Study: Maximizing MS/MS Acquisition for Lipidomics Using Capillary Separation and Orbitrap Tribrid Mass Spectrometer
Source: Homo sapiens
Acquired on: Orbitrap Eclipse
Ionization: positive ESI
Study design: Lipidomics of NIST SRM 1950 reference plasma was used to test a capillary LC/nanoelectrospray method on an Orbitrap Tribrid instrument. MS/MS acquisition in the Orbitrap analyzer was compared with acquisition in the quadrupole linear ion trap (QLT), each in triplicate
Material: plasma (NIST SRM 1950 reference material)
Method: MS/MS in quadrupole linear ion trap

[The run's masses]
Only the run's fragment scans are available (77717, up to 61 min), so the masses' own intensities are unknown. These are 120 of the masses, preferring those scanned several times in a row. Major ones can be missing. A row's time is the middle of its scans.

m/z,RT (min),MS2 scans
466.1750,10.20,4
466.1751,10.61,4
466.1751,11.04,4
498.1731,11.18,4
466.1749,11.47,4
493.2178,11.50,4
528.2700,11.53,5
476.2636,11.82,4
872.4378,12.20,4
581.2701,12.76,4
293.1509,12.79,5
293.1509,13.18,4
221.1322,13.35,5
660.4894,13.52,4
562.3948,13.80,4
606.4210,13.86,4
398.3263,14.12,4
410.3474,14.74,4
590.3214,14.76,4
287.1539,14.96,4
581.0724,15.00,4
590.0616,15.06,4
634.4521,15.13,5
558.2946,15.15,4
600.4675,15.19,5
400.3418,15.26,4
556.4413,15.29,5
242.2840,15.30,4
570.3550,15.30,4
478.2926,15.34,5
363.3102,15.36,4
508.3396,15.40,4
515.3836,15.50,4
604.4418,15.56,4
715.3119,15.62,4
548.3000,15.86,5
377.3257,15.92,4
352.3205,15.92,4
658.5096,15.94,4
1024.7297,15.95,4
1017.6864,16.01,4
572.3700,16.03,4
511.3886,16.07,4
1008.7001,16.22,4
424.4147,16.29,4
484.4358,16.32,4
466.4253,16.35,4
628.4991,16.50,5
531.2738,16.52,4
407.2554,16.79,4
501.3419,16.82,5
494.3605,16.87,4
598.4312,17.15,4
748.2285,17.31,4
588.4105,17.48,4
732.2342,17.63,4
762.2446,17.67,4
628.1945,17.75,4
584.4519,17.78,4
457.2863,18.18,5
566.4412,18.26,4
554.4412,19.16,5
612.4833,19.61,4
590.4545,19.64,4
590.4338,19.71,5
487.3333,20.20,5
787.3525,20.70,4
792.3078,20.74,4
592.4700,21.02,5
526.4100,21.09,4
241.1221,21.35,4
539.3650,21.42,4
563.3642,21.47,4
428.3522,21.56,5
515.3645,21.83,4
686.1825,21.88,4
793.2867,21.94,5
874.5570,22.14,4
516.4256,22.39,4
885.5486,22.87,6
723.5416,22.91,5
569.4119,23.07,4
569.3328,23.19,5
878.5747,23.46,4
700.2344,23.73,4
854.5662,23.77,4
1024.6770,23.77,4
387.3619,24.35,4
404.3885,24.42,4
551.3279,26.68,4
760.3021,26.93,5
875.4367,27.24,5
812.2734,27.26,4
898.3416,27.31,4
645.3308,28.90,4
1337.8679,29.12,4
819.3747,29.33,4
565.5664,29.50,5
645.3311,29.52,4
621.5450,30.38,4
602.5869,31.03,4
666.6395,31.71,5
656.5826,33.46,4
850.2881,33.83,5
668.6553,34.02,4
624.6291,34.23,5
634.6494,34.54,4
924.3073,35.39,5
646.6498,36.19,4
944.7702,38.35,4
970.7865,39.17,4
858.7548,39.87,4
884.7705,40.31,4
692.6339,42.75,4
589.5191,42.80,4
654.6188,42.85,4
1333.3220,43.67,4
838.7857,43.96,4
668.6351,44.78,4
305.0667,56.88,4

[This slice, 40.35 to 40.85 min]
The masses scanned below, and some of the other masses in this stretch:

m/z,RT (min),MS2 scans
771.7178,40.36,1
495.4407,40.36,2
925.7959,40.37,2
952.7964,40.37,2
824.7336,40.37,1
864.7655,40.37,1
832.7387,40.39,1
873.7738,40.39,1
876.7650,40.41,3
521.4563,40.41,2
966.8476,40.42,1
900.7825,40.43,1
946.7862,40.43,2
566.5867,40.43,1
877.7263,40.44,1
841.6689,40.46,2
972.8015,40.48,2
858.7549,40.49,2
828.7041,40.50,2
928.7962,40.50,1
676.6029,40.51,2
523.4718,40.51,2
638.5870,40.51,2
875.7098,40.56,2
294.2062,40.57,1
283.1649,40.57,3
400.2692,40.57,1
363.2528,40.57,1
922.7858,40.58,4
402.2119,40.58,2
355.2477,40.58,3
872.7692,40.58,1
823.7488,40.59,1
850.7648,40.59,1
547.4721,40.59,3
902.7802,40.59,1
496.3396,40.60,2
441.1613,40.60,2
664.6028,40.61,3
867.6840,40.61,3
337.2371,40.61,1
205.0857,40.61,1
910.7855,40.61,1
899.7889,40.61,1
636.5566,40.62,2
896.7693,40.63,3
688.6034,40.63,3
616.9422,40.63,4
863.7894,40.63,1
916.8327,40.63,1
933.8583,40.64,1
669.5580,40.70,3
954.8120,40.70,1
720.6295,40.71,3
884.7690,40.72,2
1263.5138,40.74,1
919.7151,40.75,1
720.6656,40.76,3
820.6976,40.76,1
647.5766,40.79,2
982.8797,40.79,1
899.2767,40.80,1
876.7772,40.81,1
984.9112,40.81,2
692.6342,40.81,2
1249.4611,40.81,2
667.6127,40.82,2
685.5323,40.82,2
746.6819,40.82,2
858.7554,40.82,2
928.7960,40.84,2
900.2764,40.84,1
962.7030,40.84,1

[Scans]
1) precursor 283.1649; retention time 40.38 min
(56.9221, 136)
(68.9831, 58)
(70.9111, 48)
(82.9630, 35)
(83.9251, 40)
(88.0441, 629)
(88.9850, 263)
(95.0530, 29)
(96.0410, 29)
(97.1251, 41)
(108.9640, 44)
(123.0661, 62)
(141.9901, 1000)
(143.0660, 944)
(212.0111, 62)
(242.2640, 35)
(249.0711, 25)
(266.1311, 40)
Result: Best ion formula, uncertain: C14H23N2O4+. A better scan would help confirm this. Some main peaks are unassigned, so the spectrum may be mixed.

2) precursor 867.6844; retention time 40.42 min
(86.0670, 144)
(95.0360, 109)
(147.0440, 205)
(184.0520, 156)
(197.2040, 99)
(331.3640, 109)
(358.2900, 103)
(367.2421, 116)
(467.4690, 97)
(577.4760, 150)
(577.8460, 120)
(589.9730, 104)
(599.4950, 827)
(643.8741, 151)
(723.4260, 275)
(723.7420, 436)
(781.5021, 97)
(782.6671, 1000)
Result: Best ion formula, uncertain: C53H96KO6+. Another ion of the same compound would help confirm this.

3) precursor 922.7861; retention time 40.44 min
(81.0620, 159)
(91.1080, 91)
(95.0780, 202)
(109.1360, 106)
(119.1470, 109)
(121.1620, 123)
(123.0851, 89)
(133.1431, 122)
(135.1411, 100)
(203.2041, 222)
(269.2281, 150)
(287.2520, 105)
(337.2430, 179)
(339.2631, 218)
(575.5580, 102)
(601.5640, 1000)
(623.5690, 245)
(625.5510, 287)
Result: Ion formula C59H104NO6+; adduct and structure open.

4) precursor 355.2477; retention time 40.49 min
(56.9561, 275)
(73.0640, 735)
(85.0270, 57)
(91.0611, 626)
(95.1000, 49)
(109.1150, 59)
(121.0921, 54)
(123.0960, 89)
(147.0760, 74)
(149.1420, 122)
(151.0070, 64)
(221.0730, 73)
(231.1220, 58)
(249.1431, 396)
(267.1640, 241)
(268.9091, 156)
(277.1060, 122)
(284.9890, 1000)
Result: Reads as siloxane background ion. A better scan would help confirm this.

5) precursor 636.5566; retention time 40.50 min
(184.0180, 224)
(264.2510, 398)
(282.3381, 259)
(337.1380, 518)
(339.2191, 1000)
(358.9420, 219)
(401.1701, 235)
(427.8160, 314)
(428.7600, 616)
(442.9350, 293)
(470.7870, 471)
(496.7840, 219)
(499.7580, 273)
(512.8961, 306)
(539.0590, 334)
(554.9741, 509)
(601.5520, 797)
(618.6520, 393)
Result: Best ion formula, uncertain: C39H74NO5+. Some main peaks are unassigned, so the spectrum may be mixed.

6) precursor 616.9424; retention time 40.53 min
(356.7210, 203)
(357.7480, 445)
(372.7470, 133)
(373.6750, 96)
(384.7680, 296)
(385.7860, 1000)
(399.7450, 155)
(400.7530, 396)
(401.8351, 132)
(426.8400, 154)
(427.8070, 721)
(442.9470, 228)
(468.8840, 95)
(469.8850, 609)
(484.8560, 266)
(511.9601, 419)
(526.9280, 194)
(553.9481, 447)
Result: Reads as inorganic or metal-containing ion.

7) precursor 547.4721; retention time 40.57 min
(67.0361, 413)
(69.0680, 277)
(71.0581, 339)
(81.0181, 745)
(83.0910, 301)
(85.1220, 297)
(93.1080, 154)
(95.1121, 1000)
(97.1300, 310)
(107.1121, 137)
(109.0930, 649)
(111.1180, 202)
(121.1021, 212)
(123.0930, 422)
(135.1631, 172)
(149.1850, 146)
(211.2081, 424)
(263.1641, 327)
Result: Ion formula C35H63O4+; adduct and structure open. A better scan would help confirm this.

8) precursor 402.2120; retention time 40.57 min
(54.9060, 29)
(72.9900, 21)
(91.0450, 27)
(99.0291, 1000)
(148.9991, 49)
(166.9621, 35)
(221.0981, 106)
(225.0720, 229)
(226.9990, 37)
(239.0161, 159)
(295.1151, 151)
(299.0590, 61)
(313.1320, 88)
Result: Reads as siloxane background ion. A better scan would help confirm this.

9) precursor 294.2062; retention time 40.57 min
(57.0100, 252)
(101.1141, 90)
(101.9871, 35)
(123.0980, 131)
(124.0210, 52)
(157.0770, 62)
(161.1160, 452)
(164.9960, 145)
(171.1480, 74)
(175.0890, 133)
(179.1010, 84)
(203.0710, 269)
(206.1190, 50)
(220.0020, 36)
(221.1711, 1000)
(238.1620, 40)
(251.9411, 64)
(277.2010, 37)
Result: Best ion formula, uncertain: C17H28NO3+. Some main peaks are unassigned, so the spectrum may be mixed.

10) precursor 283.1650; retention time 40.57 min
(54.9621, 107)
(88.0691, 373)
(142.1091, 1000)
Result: Best ion formula, uncertain: C14H23N2O4+. A better scan would help confirm this.
Structure candidates for C7H11NO2 [2M+H]+, most likely first: 1-morpholin-4-ylprop-2-en-1-one, C=CC(=O)N1CCOCC1 (0.24) | other (0.76)

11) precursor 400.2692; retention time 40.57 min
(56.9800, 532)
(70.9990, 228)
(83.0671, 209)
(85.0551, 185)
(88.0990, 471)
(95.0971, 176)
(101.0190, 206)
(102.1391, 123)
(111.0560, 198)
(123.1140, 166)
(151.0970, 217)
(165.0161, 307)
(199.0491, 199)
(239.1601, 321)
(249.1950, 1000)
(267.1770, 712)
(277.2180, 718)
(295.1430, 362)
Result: Best ion formula, uncertain: C21H38NO6+. A better scan would help confirm this.

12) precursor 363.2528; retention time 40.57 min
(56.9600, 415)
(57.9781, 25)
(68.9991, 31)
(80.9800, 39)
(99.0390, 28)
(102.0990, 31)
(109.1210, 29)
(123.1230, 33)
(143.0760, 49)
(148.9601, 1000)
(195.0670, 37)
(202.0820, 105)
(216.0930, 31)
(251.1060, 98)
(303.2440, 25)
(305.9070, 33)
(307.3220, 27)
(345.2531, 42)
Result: Best ion formula, uncertain: C22H35O4+. Some main peaks are unassigned, so the spectrum may be mixed.

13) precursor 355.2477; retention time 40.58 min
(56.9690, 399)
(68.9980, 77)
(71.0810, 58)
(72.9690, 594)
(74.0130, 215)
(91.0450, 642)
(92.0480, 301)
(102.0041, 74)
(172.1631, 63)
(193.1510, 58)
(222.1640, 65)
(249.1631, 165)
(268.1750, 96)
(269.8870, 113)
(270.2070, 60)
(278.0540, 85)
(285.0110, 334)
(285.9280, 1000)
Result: Reads as siloxane background ion. A better scan would help confirm this.

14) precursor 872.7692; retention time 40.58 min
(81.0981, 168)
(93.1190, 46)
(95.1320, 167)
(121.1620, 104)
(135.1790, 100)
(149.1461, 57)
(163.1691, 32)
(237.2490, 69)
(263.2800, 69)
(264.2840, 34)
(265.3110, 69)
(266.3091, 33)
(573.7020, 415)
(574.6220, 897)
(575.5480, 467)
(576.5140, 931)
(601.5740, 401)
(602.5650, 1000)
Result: Best ion formula, uncertain: C55H102NO6+.

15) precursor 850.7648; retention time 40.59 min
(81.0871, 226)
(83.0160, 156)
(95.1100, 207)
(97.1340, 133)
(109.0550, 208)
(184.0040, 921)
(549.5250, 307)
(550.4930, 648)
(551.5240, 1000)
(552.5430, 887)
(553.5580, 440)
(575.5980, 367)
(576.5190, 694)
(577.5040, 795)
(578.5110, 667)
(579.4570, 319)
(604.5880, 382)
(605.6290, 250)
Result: No formula scored well. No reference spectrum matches.

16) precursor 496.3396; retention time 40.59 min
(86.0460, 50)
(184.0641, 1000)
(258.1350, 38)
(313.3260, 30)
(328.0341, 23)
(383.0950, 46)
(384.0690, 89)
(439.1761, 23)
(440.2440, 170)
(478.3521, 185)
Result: Ion formula C24H51NO7P+; adduct and structure open. A better scan would help confirm this.

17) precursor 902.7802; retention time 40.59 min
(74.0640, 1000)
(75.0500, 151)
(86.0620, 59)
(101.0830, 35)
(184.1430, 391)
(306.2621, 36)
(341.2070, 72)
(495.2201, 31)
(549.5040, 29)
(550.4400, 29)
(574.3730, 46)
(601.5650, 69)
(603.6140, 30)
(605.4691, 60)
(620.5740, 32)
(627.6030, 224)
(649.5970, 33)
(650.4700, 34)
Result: Best ion formula, uncertain: C56H104NO7+. Another ion of the same compound would help confirm this. Some main peaks are unassigned, so the spectrum may be mixed.

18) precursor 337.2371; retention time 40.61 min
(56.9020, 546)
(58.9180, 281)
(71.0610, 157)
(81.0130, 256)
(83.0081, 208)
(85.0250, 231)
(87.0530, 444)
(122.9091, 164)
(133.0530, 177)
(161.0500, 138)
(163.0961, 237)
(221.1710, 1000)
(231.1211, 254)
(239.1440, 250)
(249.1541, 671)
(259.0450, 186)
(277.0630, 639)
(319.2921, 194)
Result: Best ion formula, uncertain: C20H33O4+. Some main peaks are unassigned, so the spectrum may be mixed.

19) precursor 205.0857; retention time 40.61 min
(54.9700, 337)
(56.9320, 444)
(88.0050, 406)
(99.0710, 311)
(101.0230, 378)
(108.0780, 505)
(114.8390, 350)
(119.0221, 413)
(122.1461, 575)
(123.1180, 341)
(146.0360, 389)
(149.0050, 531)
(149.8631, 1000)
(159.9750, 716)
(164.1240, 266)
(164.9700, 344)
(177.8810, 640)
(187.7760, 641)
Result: No formula scored well. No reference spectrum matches.

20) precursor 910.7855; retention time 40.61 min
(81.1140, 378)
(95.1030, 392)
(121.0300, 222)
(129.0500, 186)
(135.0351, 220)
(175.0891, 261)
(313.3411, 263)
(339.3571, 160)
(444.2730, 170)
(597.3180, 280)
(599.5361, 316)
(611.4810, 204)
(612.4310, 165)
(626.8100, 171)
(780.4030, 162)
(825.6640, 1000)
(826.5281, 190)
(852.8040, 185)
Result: Best ion formula, uncertain: C58H104NO6+. Some main peaks are unassigned, so the spectrum may be mixed.

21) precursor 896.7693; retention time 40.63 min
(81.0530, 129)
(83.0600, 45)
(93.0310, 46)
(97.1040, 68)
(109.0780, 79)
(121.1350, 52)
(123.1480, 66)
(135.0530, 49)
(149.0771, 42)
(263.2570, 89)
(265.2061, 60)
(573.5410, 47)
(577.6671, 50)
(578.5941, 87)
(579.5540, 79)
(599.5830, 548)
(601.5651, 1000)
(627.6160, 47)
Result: Best ion formula, uncertain: C57H102NO6+.

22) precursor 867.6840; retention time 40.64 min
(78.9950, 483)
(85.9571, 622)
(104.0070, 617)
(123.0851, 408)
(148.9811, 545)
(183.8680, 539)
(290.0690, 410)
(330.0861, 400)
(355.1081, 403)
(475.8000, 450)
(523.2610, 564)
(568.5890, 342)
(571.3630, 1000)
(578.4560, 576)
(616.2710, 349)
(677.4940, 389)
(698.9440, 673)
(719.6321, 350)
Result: Best ion formula, uncertain: C53H96KO6+. Another ion of the same compound would help confirm this. Some main peaks are unassigned, so the spectrum may be mixed.

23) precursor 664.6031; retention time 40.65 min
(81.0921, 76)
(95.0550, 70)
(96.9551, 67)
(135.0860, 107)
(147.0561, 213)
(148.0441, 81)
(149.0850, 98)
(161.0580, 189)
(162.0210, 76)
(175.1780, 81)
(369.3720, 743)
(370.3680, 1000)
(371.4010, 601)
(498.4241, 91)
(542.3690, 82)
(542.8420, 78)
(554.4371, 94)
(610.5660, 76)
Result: Ion formula C45H78NO2+; adduct and structure open. A better scan would help confirm this.
Fragment ions: m/z 369.3720 C24H49O2+ | m/z 370.3680 C23H48NO2+

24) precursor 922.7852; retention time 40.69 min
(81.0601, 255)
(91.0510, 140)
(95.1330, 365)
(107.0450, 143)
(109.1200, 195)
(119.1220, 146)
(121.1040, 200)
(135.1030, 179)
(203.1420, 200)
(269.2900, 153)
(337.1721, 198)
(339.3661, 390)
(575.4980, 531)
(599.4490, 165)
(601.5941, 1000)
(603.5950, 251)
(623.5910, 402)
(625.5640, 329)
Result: Best ion formula, uncertain: C59H104NO6+. Some main peaks are unassigned, so the spectrum may be mixed.

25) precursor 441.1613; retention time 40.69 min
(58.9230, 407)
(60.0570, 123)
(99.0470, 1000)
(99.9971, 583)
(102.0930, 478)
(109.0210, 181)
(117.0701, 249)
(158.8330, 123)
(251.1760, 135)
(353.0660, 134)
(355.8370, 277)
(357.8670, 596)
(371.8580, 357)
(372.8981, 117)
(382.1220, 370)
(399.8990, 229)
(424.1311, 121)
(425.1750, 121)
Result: No formula scored well. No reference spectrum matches.

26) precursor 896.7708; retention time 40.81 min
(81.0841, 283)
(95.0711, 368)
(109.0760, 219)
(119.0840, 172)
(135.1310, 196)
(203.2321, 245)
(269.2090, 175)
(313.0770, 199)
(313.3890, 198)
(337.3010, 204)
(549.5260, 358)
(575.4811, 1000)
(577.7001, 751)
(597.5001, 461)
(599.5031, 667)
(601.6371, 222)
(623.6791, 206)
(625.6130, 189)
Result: Ion formula C57H102NO6+; adduct and structure open. Some main peaks are unassigned, so the spectrum may be mixed.

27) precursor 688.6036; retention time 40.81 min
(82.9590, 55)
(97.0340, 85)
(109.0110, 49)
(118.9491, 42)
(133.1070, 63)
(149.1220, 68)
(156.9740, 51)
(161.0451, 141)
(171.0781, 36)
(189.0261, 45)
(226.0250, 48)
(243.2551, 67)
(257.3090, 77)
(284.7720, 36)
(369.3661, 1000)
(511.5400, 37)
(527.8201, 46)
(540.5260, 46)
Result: Best ion formula, uncertain: C47H78NO2+. A better scan would help confirm this. Some main peaks are unassigned, so the spectrum may be mixed.

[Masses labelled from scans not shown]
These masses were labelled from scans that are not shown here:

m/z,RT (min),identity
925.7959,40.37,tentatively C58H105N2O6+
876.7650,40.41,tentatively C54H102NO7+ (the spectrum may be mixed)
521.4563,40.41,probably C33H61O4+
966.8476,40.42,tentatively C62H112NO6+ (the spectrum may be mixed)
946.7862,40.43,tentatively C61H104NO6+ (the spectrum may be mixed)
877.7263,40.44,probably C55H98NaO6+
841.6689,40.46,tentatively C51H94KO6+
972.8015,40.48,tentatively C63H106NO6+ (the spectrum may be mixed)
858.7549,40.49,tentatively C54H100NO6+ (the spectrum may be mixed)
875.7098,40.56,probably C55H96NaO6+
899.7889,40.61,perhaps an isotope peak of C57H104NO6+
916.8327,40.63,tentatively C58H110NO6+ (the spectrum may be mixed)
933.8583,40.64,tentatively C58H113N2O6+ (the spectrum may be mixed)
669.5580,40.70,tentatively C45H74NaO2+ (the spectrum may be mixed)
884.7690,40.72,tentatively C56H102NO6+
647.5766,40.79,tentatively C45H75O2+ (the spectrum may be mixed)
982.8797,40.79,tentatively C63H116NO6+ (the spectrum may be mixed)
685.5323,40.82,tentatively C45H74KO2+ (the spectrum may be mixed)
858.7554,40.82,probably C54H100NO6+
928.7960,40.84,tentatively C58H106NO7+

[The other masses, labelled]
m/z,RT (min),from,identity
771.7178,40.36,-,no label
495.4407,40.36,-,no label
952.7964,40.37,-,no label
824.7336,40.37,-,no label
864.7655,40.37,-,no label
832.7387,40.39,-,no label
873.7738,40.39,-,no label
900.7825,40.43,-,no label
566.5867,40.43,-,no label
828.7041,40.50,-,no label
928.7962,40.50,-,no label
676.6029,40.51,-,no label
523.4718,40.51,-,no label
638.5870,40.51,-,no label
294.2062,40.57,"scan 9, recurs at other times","tentatively C17H28NO3+ (the spectrum may be mixed) (perhaps background, or a peak's tail)"
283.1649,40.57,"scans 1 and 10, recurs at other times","tentatively C14H23N2O4+ (the spectrum may be mixed) (perhaps background, or a peak's tail)"
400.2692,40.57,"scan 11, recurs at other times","tentatively C21H38NO6+ (perhaps background, or a peak's tail)"
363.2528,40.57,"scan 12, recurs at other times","tentatively C22H35O4+ (the spectrum may be mixed) (perhaps background, or a peak's tail)"
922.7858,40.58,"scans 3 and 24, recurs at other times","probably C59H104NO6+ (perhaps background, or a peak's tail)"
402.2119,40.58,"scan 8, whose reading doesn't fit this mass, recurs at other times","no label (perhaps background, or a peak's tail)"
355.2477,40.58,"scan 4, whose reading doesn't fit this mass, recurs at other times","no label (perhaps background, or a peak's tail)"
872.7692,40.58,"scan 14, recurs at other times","tentatively C55H102NO6+ (perhaps background, or a peak's tail)"
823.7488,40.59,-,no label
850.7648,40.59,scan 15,no label
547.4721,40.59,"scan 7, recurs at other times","probably C35H63O4+ (perhaps background, or a peak's tail)"
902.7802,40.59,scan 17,tentatively C56H104NO7+ (the spectrum may be mixed)
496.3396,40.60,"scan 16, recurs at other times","probably C24H51NO7P+ (perhaps background, or a peak's tail)"
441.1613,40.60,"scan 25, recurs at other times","no label (perhaps background, or a peak's tail)"
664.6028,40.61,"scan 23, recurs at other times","probably C45H78NO2+ (perhaps background, or a peak's tail)"
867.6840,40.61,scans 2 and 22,tentatively C53H96KO6+
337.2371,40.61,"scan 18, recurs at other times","tentatively C20H33O4+ (the spectrum may be mixed) (perhaps background, or a peak's tail)"
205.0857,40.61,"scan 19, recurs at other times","no label (perhaps background, or a peak's tail)"
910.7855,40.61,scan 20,tentatively C58H104NO6+ (the spectrum may be mixed)
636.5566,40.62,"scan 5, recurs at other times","tentatively C39H74NO5+ (the spectrum may be mixed) (perhaps background, or a peak's tail)"
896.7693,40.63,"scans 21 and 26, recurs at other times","tentatively C57H102NO6+ (perhaps background, or a peak's tail)"
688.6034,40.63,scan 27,tentatively C47H78NO2+ (the spectrum may be mixed)
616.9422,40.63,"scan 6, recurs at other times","probably an inorganic or metal-containing ion (perhaps background, or a peak's tail)"
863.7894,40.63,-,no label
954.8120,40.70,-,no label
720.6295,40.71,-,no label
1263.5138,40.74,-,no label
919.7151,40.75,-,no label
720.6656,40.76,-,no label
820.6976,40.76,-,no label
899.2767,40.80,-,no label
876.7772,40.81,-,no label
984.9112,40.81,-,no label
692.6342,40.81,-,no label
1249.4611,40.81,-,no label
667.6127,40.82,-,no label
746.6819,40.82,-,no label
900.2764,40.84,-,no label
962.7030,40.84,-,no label